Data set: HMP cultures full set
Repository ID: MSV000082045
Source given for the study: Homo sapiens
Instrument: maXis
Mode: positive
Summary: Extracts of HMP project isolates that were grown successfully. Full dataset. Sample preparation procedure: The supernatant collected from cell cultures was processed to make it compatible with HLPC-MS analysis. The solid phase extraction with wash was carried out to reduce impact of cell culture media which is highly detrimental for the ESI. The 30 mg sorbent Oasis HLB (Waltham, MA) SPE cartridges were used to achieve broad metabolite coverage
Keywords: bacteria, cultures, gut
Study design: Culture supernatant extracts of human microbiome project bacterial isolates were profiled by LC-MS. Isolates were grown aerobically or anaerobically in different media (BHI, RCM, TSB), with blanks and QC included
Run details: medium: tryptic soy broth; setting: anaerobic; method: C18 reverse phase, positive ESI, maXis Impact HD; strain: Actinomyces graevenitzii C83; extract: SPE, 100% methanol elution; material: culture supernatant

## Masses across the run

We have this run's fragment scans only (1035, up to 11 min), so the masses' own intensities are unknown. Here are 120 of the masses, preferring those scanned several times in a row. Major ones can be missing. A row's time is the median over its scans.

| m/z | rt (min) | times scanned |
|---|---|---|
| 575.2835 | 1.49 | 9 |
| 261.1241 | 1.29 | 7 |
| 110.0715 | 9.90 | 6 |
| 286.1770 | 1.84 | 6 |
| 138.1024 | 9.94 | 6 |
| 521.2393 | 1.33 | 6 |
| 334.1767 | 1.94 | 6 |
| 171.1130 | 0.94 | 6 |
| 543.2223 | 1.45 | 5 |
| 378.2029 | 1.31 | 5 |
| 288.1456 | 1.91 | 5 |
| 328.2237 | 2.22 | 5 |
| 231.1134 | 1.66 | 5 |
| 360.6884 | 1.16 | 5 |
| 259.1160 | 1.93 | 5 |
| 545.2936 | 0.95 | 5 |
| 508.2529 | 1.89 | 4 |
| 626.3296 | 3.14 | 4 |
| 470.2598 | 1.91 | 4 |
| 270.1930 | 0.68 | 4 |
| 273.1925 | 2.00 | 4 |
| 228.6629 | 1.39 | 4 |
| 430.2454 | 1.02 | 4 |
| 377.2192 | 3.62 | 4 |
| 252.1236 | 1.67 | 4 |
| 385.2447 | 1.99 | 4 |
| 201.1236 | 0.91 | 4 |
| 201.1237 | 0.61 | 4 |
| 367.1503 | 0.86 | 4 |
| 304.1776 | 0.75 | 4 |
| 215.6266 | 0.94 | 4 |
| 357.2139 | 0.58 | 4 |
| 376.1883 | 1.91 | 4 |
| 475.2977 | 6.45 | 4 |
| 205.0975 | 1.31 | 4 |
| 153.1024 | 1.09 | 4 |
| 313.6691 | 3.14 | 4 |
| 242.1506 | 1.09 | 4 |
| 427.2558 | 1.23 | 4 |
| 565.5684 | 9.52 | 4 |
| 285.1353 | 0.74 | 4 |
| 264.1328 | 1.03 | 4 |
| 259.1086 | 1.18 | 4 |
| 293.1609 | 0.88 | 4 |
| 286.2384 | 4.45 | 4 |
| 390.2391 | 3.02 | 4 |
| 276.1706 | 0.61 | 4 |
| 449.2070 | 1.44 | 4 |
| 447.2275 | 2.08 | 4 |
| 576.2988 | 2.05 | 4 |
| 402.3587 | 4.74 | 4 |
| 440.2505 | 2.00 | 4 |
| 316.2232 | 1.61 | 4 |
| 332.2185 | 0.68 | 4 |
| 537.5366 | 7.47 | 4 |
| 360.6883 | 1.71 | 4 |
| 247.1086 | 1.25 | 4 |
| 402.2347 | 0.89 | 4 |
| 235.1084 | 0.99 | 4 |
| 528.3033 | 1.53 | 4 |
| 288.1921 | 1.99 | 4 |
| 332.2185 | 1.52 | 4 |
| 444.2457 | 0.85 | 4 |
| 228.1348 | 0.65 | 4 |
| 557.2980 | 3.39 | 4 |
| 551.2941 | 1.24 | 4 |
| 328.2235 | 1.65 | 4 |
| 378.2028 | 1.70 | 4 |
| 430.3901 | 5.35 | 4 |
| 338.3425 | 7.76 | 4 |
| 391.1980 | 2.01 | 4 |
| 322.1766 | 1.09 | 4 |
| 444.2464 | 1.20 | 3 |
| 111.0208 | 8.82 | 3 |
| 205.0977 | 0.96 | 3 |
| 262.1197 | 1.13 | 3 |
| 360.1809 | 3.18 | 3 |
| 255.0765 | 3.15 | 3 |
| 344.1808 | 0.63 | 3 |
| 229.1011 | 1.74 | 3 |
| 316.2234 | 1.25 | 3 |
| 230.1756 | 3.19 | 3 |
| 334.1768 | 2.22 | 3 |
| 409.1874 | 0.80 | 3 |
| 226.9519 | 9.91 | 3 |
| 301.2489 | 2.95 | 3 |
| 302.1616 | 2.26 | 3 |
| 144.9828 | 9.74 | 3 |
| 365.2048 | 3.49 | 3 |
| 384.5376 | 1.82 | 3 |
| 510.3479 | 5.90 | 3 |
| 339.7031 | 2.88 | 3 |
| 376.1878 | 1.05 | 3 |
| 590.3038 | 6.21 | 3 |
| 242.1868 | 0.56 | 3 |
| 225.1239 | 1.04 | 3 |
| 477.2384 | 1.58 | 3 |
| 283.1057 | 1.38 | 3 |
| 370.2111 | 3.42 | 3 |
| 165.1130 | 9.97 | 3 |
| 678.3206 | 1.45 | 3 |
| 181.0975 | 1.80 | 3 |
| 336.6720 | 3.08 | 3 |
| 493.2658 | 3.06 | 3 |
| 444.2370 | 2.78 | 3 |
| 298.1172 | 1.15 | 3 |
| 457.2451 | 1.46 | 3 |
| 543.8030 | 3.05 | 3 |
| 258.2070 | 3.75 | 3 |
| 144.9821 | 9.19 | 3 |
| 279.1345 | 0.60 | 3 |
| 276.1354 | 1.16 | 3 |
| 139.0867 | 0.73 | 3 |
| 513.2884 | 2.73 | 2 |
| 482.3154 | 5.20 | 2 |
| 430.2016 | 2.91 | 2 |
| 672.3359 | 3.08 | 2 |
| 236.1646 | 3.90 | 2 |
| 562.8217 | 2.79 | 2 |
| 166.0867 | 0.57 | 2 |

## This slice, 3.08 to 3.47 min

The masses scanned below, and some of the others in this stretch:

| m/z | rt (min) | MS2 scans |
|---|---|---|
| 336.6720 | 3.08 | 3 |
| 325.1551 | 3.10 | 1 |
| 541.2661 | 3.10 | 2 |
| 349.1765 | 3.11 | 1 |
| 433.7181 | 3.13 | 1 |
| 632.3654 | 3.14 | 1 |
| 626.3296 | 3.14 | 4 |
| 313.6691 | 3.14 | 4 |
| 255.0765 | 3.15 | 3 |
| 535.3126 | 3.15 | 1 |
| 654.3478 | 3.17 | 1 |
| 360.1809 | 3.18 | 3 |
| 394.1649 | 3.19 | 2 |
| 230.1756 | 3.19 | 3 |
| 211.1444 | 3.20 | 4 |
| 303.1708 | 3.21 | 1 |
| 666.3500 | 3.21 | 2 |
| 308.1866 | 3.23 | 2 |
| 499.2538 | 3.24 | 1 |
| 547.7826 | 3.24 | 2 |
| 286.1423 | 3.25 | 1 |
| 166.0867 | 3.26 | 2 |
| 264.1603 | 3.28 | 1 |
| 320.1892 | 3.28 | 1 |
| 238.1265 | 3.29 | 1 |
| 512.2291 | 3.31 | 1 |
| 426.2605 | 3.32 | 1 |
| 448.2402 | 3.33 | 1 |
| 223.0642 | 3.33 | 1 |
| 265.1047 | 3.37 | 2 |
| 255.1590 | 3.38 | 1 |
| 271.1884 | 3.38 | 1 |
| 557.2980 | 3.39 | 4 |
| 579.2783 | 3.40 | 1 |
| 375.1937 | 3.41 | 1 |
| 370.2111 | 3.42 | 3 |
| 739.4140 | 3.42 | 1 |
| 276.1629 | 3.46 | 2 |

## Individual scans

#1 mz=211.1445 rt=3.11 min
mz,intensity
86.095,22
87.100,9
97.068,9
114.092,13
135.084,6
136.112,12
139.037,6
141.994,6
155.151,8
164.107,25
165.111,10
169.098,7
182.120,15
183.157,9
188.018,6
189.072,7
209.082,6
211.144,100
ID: C11H19N2O2+; most likely C11H18N2O2 as [M+H]+. No structure assigned.

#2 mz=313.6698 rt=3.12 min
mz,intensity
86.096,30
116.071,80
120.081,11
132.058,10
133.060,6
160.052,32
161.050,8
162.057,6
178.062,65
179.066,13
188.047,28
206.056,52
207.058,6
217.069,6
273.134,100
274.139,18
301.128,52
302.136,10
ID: Small ions: 86.096 C5H12N+. No formula scored well. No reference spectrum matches.

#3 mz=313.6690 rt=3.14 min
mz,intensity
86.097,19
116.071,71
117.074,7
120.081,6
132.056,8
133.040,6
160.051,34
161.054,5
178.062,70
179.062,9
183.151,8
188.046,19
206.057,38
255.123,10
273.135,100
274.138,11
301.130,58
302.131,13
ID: Small ions: 86.097 C5H12N+. No formula scored well. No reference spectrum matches.

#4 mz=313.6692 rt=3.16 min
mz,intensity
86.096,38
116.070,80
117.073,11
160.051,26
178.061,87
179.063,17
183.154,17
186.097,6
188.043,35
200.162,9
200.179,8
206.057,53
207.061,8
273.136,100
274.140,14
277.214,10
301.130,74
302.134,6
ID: Small ions: 86.096 C5H12N+. No formula scored well. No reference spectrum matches.

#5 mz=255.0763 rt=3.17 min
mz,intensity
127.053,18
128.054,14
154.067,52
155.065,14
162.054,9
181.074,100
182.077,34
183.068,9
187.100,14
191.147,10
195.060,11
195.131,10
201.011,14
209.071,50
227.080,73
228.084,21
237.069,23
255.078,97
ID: The ion is C14H11N2O3+. A better scan would help confirm this.

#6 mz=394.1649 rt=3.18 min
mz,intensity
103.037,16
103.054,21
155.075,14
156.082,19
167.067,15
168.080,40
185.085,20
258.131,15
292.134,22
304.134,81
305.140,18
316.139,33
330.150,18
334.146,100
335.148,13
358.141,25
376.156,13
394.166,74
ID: Best ion formula, uncertain: C23H24NO5+. Confidence 0.68.
Peak formulas, by exact mass: 394.166: C23H24NO5+ precursor; 376.156: C23H22NO4+ (loss of H2O); 334.146: C21H20NO3+ (loss of C2H4O2); 330.150: C22H20NO2+ (loss of CH2O2 + H2O); 304.134: C20H18NO2+ (loss of C3H6O3); 292.134: C19H18NO2+ (loss of C4H6O3); 185.085: C12H11NO+•; 168.080: C12H10N+; 156.082: C11H10N+; 103.054: C8H7+

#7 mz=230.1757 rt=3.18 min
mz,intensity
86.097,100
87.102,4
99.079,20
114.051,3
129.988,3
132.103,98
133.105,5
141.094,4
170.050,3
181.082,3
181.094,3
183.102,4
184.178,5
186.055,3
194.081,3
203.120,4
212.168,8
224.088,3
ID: C12H24NO3+; most likely C12H23NO3 as [M+H]+. No structure assigned. Confidence 0.92. Class: Carboxylic acids and derivatives. A better scan would help confirm this.
Peak formulas, by exact mass: 132.103: C6H14NO2+ (loss of C6H10O); 86.097: C5H12N+ (loss of C7H12O3)

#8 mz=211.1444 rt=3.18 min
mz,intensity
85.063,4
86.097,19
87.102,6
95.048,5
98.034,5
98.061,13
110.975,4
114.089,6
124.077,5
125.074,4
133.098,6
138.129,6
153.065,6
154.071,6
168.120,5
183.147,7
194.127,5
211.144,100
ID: [M+H]+ of C11H18N2O2; a weak lead is Cyclo(proline-leucine), CC(C)CC1NC(=O)C2CCCN2C1=O or something close to it.

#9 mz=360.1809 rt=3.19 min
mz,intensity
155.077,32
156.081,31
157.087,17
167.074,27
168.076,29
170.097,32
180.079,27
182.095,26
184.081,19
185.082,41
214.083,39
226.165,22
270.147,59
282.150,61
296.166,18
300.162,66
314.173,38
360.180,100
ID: C20H26NO5+; most likely C20H25NO5 as [M+H]+. No structure assigned. Confidence 0.83.
Peak formulas, by exact mass: 360.180: C20H26NO5+ precursor; 300.162: C18H22NO3+ (loss of C2H4O2); 296.166: C19H22NO2+ (loss of CH2O2 + H2O); 282.150: C18H20NO2+ (loss of C2H6O3); 270.147: C17H20NO2+ (loss of C3H6O3); 214.083: C10H14O5+•; 185.082: C9H13O4+ (loss of C11H13NO); 182.095: C13H12N+ (loss of C7H14O5); 180.079: C10H12O3+•; 170.097: C12H12N+ (loss of C8H14O5); 167.074: C12H9N+•; 157.087: C8H13O3+; 156.081: C11H10N+

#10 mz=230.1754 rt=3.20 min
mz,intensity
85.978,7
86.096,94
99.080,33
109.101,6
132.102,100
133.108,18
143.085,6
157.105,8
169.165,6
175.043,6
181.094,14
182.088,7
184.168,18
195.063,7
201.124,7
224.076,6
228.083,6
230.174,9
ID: C12H24NO3+; most likely C12H23NO3 as [M+H]+. No structure assigned. Confidence 0.92. Class: Carboxylic acids and derivatives. A better scan would help confirm this.
Peak formulas, by exact mass: 230.174: C12H24NO3+ precursor; 184.168: C11H22NO+ (loss of CH2O2); 132.102: C6H14NO2+ (loss of C6H10O); 109.101: C8H13+ (loss of C4H11NO3); 99.080: C6H11O+ (loss of C6H13NO2); 86.096: C5H12N+ (loss of C7H12O3)

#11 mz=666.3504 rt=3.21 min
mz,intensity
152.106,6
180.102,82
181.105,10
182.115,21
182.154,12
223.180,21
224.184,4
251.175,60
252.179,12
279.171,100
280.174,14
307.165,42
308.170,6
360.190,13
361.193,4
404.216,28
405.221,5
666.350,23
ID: Best ion formula, uncertain: C35H48N5O8+. Confidence 0.61.
Peak formulas, by exact mass: 666.350: C35H48N5O8+ precursor; 307.165: C16H23N2O4+; 279.171: C15H23N2O3+; 251.175: C14H23N2O2+; 223.180: C13H23N2O+; 182.154: C11H20NO+; 182.115: C8H14N4O+•; 180.102: C10H14NO2+

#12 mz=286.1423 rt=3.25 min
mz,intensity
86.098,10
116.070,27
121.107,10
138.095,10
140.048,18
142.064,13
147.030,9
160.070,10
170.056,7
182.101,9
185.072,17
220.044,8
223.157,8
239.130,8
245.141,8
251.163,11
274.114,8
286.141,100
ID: Best ion formula, uncertain: C15H21NNaO3+. Another ion of the same compound would help confirm this.

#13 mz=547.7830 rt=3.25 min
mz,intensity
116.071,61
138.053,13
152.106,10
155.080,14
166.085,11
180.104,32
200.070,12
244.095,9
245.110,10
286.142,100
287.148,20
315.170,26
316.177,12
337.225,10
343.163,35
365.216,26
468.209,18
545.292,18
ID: Small ions: 116.071 C5H10NO2+. No formula scored well. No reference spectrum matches.

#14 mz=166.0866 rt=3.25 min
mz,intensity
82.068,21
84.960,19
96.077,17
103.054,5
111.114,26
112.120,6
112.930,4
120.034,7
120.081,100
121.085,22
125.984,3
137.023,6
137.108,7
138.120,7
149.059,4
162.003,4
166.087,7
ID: The ion is C9H12NO2+. Much of the strong signal is not assigned to this ion.

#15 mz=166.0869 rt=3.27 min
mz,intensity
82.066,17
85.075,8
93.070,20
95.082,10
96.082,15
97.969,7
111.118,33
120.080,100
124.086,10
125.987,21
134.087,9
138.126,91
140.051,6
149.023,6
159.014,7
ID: C9H12NO2+; most likely C9H11NO2 as [M+H]+. No structure assigned. Much of the strong signal is not assigned to this ion.

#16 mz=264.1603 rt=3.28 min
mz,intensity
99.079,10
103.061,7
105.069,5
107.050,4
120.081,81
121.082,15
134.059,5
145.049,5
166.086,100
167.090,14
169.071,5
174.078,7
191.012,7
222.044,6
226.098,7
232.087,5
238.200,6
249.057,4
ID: C15H22NO3+; most likely C15H21NO3 as [M+H]+. No structure assigned. Confidence 0.90. Class: Carboxylic acids and derivatives. A better scan would help confirm this.
Structure candidates for C15H21NO3 [M+H]+, most likely first: 19% Phe-C6:0, CCCCCC(=O)NC(Cc1ccccc1)C(=O)O; 12% 2-(4-methylpentanoylamino)-3-phenylpropanoic acid, CC(C)CCC(=O)NC(Cc1ccccc1)C(=O)O; 69% none of these
Peak formulas, by exact mass: 166.086: C9H12NO2+ (loss of C6H10O); 134.059: C8H8NO+ (loss of C7H14O2); 120.081: C8H10N+ (loss of C7H12O3); 107.050: C7H7O+ (loss of C8H15NO2); 105.069: C8H9+ (loss of C7H13NO3)

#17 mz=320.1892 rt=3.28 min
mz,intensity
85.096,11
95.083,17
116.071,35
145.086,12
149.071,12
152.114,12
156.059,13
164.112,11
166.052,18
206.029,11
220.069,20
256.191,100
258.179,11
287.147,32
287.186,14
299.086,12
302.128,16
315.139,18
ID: The ion is C15H30NO4S+. A better scan would help confirm this.

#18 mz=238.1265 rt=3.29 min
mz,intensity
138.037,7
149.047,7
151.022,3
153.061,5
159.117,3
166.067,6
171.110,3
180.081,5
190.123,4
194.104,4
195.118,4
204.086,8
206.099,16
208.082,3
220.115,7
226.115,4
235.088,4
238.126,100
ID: Precursor loses H2O to 220.115, CH4S to 190.123. Small ions: 159.117 C12H15+. No formula scored well. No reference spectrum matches.

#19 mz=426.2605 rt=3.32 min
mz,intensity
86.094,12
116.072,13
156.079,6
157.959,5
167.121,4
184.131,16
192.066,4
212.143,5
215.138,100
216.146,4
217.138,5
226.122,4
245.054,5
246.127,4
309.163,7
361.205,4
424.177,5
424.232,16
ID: C21H36N3O6+; most likely C21H35N3O6 as [M+H]+. No structure assigned. A better scan would help confirm this. Confidence 0.71.
Peak formulas, by exact mass: 226.122: C15H16NO+; 215.138: C10H19N2O3+; 212.143: C15H18N+; 192.066: C10H10NO3+

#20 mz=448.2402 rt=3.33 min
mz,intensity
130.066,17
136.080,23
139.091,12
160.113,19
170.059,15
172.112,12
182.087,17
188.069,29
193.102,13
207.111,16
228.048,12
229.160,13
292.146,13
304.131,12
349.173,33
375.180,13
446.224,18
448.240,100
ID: Elutes with scan 19, and the two masses fit one molecule, C21H35N3O6, as [M+H]+ there and [M+Na]+ here. That would make the ion C21H35N3NaO6+.
Peak formulas, by exact mass: 448.240: C21H35N3NaO6+ precursor; 375.180: C19H28NaO6+ (loss of C2H7N3); 349.173: C16H26N2NaO5+ (loss of C5H9NO); 292.146: C18H18N3O+; 229.160: C16H21O+; 228.048: C7H11NNaO6+; 207.111: C9H16N2NaO2+; 193.102: C15H13+; 188.069: C9H11NNaO2+; 172.112: C12H14N+; 170.059: C9H9NNaO+; 160.113: C11H14N+; 130.066: C9H8N+

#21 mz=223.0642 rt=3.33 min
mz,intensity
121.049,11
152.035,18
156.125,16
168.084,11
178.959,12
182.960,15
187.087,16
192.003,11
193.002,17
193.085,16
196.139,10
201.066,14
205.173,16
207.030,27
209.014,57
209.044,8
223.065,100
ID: Likely siloxane background ion. A better scan would help confirm this. Confidence 0.93.

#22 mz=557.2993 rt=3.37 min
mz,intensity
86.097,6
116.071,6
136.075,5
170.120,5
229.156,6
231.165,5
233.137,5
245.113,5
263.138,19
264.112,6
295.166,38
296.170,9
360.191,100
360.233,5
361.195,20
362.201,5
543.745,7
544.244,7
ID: C29H41N4O7+; most likely C29H40N4O7 as [M+H]+. No structure assigned. Confidence 0.75.
Peak formulas, by exact mass: 360.233: C25H30NO+ (loss of C4H11N3O6); 360.191: C19H26N3O4+ (loss of C10H15NO3); 295.166: C15H23N2O4+; 264.112: C16H14N3O+; 263.138: C14H19N2O3+; 245.113: C10H17N2O5+; 229.156: C11H21N2O3+; 136.075: C8H10NO+; 116.071: C5H10NO2+; 86.097: C5H12N+

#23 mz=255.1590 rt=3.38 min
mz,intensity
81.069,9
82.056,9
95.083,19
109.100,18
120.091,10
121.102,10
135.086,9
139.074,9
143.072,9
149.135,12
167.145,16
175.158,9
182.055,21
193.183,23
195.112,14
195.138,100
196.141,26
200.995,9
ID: Best ion formula, uncertain: C14H23O4+.

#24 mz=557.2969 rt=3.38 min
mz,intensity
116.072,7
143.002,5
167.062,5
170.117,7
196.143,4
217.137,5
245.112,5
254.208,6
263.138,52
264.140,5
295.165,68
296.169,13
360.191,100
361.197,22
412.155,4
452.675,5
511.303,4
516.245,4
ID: C29H41N4O7+; most likely C29H40N4O7 as [M+H]+. No structure assigned. Confidence 0.77.
Peak formulas, by exact mass: 360.191: C19H26N3O4+ (loss of C10H15NO3); 295.165: C15H23N2O4+; 263.138: C14H19N2O3+; 245.112: C10H17N2O5+; 196.143: C10H18N3O+; 170.117: C9H16NO2+

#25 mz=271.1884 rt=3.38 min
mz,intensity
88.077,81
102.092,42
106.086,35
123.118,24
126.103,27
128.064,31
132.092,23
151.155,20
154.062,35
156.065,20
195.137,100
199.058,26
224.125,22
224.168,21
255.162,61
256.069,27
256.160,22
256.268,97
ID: Small ions: 106.086 C4H12NO2+. No formula scored well. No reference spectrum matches.

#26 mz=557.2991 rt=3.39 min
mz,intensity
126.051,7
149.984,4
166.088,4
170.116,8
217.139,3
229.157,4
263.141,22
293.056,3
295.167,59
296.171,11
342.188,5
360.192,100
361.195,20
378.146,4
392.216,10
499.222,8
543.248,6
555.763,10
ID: C29H41N4O7+; most likely C29H40N4O7 as [M+H]+. No structure assigned. Confidence 0.77.
Peak formulas, by exact mass: 499.222: C25H31N4O7+ (loss of C4H10); 392.216: C20H30N3O5+ (loss of C9H11NO2); 360.192: C19H26N3O4+ (loss of C10H15NO3); 295.167: C15H23N2O4+; 166.088: C9H12NO2+

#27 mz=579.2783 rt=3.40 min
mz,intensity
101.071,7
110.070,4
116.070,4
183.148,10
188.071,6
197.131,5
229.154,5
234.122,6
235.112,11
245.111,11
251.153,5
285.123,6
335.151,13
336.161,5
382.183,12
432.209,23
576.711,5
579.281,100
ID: Comes out with scan 22, and together they fit one molecule, C29H40N4O7, as [M+H]+ there and [M+Na]+ here. So this ion is probably C29H40N4NaO7+.
Peak formulas, by exact mass: 579.281: C29H40N4NaO7+ precursor; 432.209: C20H31N3NaO6+ (loss of C9H9NO); 336.161: C21H22NO3+; 235.112: C17H15O+; 188.071: C11H10NO2+; 116.070: C5H10NO2+; 101.071: C4H9N2O+

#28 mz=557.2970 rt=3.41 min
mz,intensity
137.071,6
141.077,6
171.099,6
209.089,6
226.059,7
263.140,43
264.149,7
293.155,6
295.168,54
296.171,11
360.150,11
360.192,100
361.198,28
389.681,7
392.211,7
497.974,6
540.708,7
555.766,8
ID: Best ion formula, uncertain: C29H41N4O7+. Confidence 0.62.
Peak formulas, by exact mass: 392.211: C27H26N3+; 360.192: C19H26N3O4+ (loss of C10H15NO3); 293.155: C20H21O2+; 264.149: C17H18N3+; 263.140: C14H19N2O3+; 209.089: C5H13N4O5+; 141.077: C5H9N4O+; 137.071: C7H9N2O+

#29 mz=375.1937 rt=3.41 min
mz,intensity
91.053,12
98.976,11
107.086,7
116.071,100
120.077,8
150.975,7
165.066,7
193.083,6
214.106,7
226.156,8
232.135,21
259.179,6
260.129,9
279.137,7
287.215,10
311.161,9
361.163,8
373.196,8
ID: C20H27N2O5+; most likely C20H26N2O5 as [M+H]+. No structure assigned. A better scan would help confirm this. Confidence 0.72.
Peak formulas, by exact mass: 311.161: C15H23N2O5+ (loss of C5H4); 279.137: C19H19O2+; 260.129: C15H18NO3+ (loss of C5H9NO2); 259.179: C16H23N2O+ (loss of C4H4O4); 232.135: C14H18NO2+ (loss of C6H9NO3); 214.106: C10H16NO4+ (loss of C10H11NO); 193.083: C6H13N2O5+ (loss of C14H14); 165.066: C8H9N2O2+; 116.071: C5H10NO2+; 107.086: C8H11+

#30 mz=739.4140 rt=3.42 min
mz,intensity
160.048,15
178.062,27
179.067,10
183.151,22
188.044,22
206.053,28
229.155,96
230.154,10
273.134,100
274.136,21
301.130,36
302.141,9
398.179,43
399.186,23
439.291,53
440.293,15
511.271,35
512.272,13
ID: C37H55N8O8+; most likely C37H54N8O8 as [M+H]+. No structure assigned. A better scan would help confirm this. Confidence 0.77.
Peak formulas, by exact mass: 511.271: C30H39O7+; 230.154: C15H20NO+; 229.155: C11H21N2O3+; 178.062: C8H8N3O2+

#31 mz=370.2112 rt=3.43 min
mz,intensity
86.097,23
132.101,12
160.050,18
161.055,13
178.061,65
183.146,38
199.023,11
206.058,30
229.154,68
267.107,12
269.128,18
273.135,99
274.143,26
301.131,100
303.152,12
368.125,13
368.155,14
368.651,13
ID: Small ions: 86.097 C5H12N+. No formula scored well. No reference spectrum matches.

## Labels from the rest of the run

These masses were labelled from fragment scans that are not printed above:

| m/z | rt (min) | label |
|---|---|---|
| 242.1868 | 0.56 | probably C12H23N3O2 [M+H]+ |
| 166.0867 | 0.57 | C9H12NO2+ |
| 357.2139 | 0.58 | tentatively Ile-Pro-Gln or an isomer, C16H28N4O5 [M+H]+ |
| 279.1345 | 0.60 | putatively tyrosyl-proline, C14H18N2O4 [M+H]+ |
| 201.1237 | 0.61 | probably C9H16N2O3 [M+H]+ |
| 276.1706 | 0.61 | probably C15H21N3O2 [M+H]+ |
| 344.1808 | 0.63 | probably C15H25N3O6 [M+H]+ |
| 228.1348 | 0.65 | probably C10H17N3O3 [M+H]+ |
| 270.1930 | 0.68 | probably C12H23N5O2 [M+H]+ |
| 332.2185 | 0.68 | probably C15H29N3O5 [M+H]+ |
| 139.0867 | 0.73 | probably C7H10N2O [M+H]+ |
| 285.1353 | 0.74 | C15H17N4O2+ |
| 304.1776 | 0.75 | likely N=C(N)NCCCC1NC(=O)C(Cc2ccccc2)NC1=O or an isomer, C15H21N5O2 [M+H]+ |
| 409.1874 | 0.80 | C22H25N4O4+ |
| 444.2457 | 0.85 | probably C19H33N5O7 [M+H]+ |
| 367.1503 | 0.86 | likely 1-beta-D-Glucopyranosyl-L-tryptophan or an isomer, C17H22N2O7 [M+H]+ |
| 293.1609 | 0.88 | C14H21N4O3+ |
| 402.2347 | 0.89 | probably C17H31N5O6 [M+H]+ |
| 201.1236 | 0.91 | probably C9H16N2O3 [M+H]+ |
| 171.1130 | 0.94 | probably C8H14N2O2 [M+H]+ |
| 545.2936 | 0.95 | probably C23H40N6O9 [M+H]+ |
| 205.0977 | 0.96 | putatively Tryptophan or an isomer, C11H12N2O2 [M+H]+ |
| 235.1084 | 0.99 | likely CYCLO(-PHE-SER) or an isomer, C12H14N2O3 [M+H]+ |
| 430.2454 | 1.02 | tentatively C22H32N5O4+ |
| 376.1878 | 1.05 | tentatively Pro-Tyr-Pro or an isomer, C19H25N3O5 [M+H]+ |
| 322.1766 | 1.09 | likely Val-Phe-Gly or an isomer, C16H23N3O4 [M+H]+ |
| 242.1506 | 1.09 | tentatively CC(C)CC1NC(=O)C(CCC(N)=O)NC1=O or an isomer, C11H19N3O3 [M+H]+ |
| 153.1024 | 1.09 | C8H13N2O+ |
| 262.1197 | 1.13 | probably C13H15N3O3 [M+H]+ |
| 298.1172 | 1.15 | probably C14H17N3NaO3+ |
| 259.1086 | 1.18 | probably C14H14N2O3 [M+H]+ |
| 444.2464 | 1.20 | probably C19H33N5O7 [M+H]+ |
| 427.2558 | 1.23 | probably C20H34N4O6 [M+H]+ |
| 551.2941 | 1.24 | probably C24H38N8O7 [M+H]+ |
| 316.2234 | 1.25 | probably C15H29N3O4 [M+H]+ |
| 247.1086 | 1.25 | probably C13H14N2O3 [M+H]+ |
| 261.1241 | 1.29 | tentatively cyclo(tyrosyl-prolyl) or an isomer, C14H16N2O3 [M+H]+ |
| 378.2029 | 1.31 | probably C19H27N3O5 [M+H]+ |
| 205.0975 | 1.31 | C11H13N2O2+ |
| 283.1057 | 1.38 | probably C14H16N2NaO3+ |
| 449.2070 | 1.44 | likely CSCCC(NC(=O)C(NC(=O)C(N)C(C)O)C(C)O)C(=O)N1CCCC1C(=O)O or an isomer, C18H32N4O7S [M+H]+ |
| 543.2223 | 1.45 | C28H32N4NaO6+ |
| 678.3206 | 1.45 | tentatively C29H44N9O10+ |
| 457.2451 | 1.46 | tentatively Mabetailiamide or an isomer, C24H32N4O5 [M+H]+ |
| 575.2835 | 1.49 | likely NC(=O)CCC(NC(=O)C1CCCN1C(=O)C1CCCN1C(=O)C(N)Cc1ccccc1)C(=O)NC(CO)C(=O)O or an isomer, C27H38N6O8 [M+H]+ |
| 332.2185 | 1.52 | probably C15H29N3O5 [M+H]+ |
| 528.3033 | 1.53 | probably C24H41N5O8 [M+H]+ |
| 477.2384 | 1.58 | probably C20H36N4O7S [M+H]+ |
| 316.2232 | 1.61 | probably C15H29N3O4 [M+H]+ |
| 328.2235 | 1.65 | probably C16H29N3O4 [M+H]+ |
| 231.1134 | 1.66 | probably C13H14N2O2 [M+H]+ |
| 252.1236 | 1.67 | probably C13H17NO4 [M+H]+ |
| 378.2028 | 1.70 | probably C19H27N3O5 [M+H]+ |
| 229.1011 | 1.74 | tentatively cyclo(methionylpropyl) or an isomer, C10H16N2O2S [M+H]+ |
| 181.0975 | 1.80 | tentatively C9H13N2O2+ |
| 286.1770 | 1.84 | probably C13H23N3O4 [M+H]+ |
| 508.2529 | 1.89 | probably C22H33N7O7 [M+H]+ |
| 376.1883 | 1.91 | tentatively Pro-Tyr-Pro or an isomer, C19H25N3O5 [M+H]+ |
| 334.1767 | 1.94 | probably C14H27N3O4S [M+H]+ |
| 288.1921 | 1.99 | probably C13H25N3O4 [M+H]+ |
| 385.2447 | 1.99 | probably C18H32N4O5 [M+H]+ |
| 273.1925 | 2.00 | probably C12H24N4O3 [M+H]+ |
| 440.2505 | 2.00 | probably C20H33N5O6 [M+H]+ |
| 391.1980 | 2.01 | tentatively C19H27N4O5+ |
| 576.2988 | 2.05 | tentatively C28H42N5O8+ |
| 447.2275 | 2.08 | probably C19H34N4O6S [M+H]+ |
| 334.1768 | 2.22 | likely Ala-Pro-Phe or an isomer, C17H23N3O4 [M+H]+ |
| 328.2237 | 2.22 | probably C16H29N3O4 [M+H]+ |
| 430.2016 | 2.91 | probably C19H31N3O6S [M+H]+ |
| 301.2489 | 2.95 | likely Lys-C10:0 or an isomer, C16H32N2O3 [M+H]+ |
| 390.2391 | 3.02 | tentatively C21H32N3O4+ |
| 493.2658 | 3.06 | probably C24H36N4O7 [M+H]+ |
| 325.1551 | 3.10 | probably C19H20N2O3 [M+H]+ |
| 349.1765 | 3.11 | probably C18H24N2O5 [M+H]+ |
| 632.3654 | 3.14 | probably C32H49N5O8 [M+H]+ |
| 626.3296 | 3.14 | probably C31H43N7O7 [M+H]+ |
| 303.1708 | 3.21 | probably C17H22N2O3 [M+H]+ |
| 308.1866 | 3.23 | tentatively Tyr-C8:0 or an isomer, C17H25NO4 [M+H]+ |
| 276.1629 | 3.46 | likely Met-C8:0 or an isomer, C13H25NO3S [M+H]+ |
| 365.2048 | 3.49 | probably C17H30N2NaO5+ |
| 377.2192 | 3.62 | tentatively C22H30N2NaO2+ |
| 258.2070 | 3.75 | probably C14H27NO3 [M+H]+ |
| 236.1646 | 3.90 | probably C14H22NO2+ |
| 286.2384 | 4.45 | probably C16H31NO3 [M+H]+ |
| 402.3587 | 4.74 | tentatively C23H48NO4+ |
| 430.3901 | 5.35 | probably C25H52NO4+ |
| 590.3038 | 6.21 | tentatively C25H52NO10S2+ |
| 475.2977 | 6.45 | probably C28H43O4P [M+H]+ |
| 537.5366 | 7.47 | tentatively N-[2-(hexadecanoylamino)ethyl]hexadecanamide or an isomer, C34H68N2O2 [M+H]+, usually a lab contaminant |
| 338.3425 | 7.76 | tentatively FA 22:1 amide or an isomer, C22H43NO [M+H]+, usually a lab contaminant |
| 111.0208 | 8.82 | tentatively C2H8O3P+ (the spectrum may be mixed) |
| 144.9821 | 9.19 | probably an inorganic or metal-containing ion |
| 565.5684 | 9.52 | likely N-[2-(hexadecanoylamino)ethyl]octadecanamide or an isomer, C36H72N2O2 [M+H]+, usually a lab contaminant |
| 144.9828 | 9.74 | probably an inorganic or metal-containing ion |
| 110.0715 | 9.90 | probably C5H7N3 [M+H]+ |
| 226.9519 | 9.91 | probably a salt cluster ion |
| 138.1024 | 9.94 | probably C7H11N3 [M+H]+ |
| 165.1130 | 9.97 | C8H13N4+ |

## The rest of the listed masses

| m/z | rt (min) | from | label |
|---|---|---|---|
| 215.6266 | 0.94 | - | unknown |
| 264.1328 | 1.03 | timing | probably [M+Na]+ of the molecule that gives 242.1506 (tentatively CC(C)CC1NC(=O)C(CCC(N)=O)NC1=O or an isomer) |
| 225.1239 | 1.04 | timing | probably [M+H-NH3]+ of the molecule that gives 242.1506 (tentatively CC(C)CC1NC(=O)C(CCC(N)=O)NC1=O or an isomer) |
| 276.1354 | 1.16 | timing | probably [M+NH4]+ of the molecule that gives 259.1086 (C14H14N2O3) |
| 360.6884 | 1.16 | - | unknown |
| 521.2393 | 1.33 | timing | probably [2M+H]+ of the molecule that gives 261.1241 (tentatively cyclo(tyrosyl-prolyl) or an isomer) |
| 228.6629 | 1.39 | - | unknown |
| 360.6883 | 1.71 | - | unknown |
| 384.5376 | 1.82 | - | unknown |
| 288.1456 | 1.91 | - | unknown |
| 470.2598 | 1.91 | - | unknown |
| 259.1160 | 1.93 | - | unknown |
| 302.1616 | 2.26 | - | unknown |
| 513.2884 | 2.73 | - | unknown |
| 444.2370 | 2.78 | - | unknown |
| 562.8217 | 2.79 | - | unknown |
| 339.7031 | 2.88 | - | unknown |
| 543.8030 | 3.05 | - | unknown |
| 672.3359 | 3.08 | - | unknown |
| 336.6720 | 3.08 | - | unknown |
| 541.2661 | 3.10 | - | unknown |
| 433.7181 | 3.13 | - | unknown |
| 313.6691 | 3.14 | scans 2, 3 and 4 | unknown |
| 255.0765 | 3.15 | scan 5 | probably C14H11N2O3+ |
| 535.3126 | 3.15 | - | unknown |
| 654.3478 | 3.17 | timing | probably [M+Na]+ of the molecule that gives 632.3654 (C32H49N5O8) |
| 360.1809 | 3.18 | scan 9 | probably C20H25NO5 [M+H]+ |
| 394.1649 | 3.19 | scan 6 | tentatively C23H24NO5+ |
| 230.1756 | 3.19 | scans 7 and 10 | probably C12H23NO3 [M+H]+ |
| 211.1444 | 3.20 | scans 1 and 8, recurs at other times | tentatively Cyclo(proline-leucine) or an isomer, C11H18N2O2 [M+H]+ (perhaps background, or a peak's tail) |
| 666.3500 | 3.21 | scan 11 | tentatively C35H48N5O8+ |
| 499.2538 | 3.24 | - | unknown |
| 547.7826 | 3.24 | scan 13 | unknown |
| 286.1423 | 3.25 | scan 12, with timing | probably [M+Na]+ of the molecule that gives 264.1603 (C15H21NO3) |
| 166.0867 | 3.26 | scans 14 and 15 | probably C9H11NO2 [M+H]+ (the spectrum may be mixed) |
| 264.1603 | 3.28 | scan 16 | probably C15H21NO3 [M+H]+ |
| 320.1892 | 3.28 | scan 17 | probably C15H30NO4S+ |
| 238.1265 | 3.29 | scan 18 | unknown |
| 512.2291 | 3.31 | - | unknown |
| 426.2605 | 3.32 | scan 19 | probably C21H35N3O6 [M+H]+ |
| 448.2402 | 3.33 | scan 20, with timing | probably [M+Na]+ of the molecule that gives 426.2605 (C21H35N3O6) |
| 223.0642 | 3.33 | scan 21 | probably a siloxane background ion |
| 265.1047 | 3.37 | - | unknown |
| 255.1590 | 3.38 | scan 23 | tentatively C14H23O4+ |
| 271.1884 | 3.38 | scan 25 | unknown |
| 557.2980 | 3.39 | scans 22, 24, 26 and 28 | probably C29H40N4O7 [M+H]+ |
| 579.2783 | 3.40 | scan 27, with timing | probably [M+Na]+ of the molecule that gives 557.2980 (C29H40N4O7) |
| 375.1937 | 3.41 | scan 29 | probably C20H26N2O5 [M+H]+ |
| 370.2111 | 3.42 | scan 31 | unknown |
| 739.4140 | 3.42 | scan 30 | probably C37H54N8O8 [M+H]+ |
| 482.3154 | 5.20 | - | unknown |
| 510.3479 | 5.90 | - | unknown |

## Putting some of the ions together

- At 1.09 min, 3 masses probably come from one molecule, tentatively CC(C)CC1NC(=O)C(CCC(N)=O)NC1=O or an isomer (C11H19N3O3): 242.1506 [M+H]+, 264.1328 [M+Na]+ and 225.1239 [M+H-NH3]+.
- At 1.18 min, 2 masses probably come from one molecule, C14H14N2O3: 259.1086 [M+H]+ and 276.1354 [M+NH4]+.
- At 1.29 min, 2 masses probably come from one molecule, tentatively cyclo(tyrosyl-prolyl) or an isomer (C14H16N2O3): 261.1241 [M+H]+ and 521.2393 [2M+H]+.
- At 3.14 min, 2 masses probably come from one molecule, C32H49N5O8: 632.3654 [M+H]+ and 654.3478 [M+Na]+.
- At 3.28 min, 2 masses probably come from one molecule, C15H21NO3: 264.1603 [M+H]+ and 286.1423 [M+Na]+.
- At 3.32 min, 2 masses probably come from one molecule, C21H35N3O6: 426.2605 [M+H]+ and 448.2402 [M+Na]+.
- At 3.39 min, 2 masses probably come from one molecule, C29H40N4O7: 557.2980 [M+H]+ and 579.2783 [M+Na]+.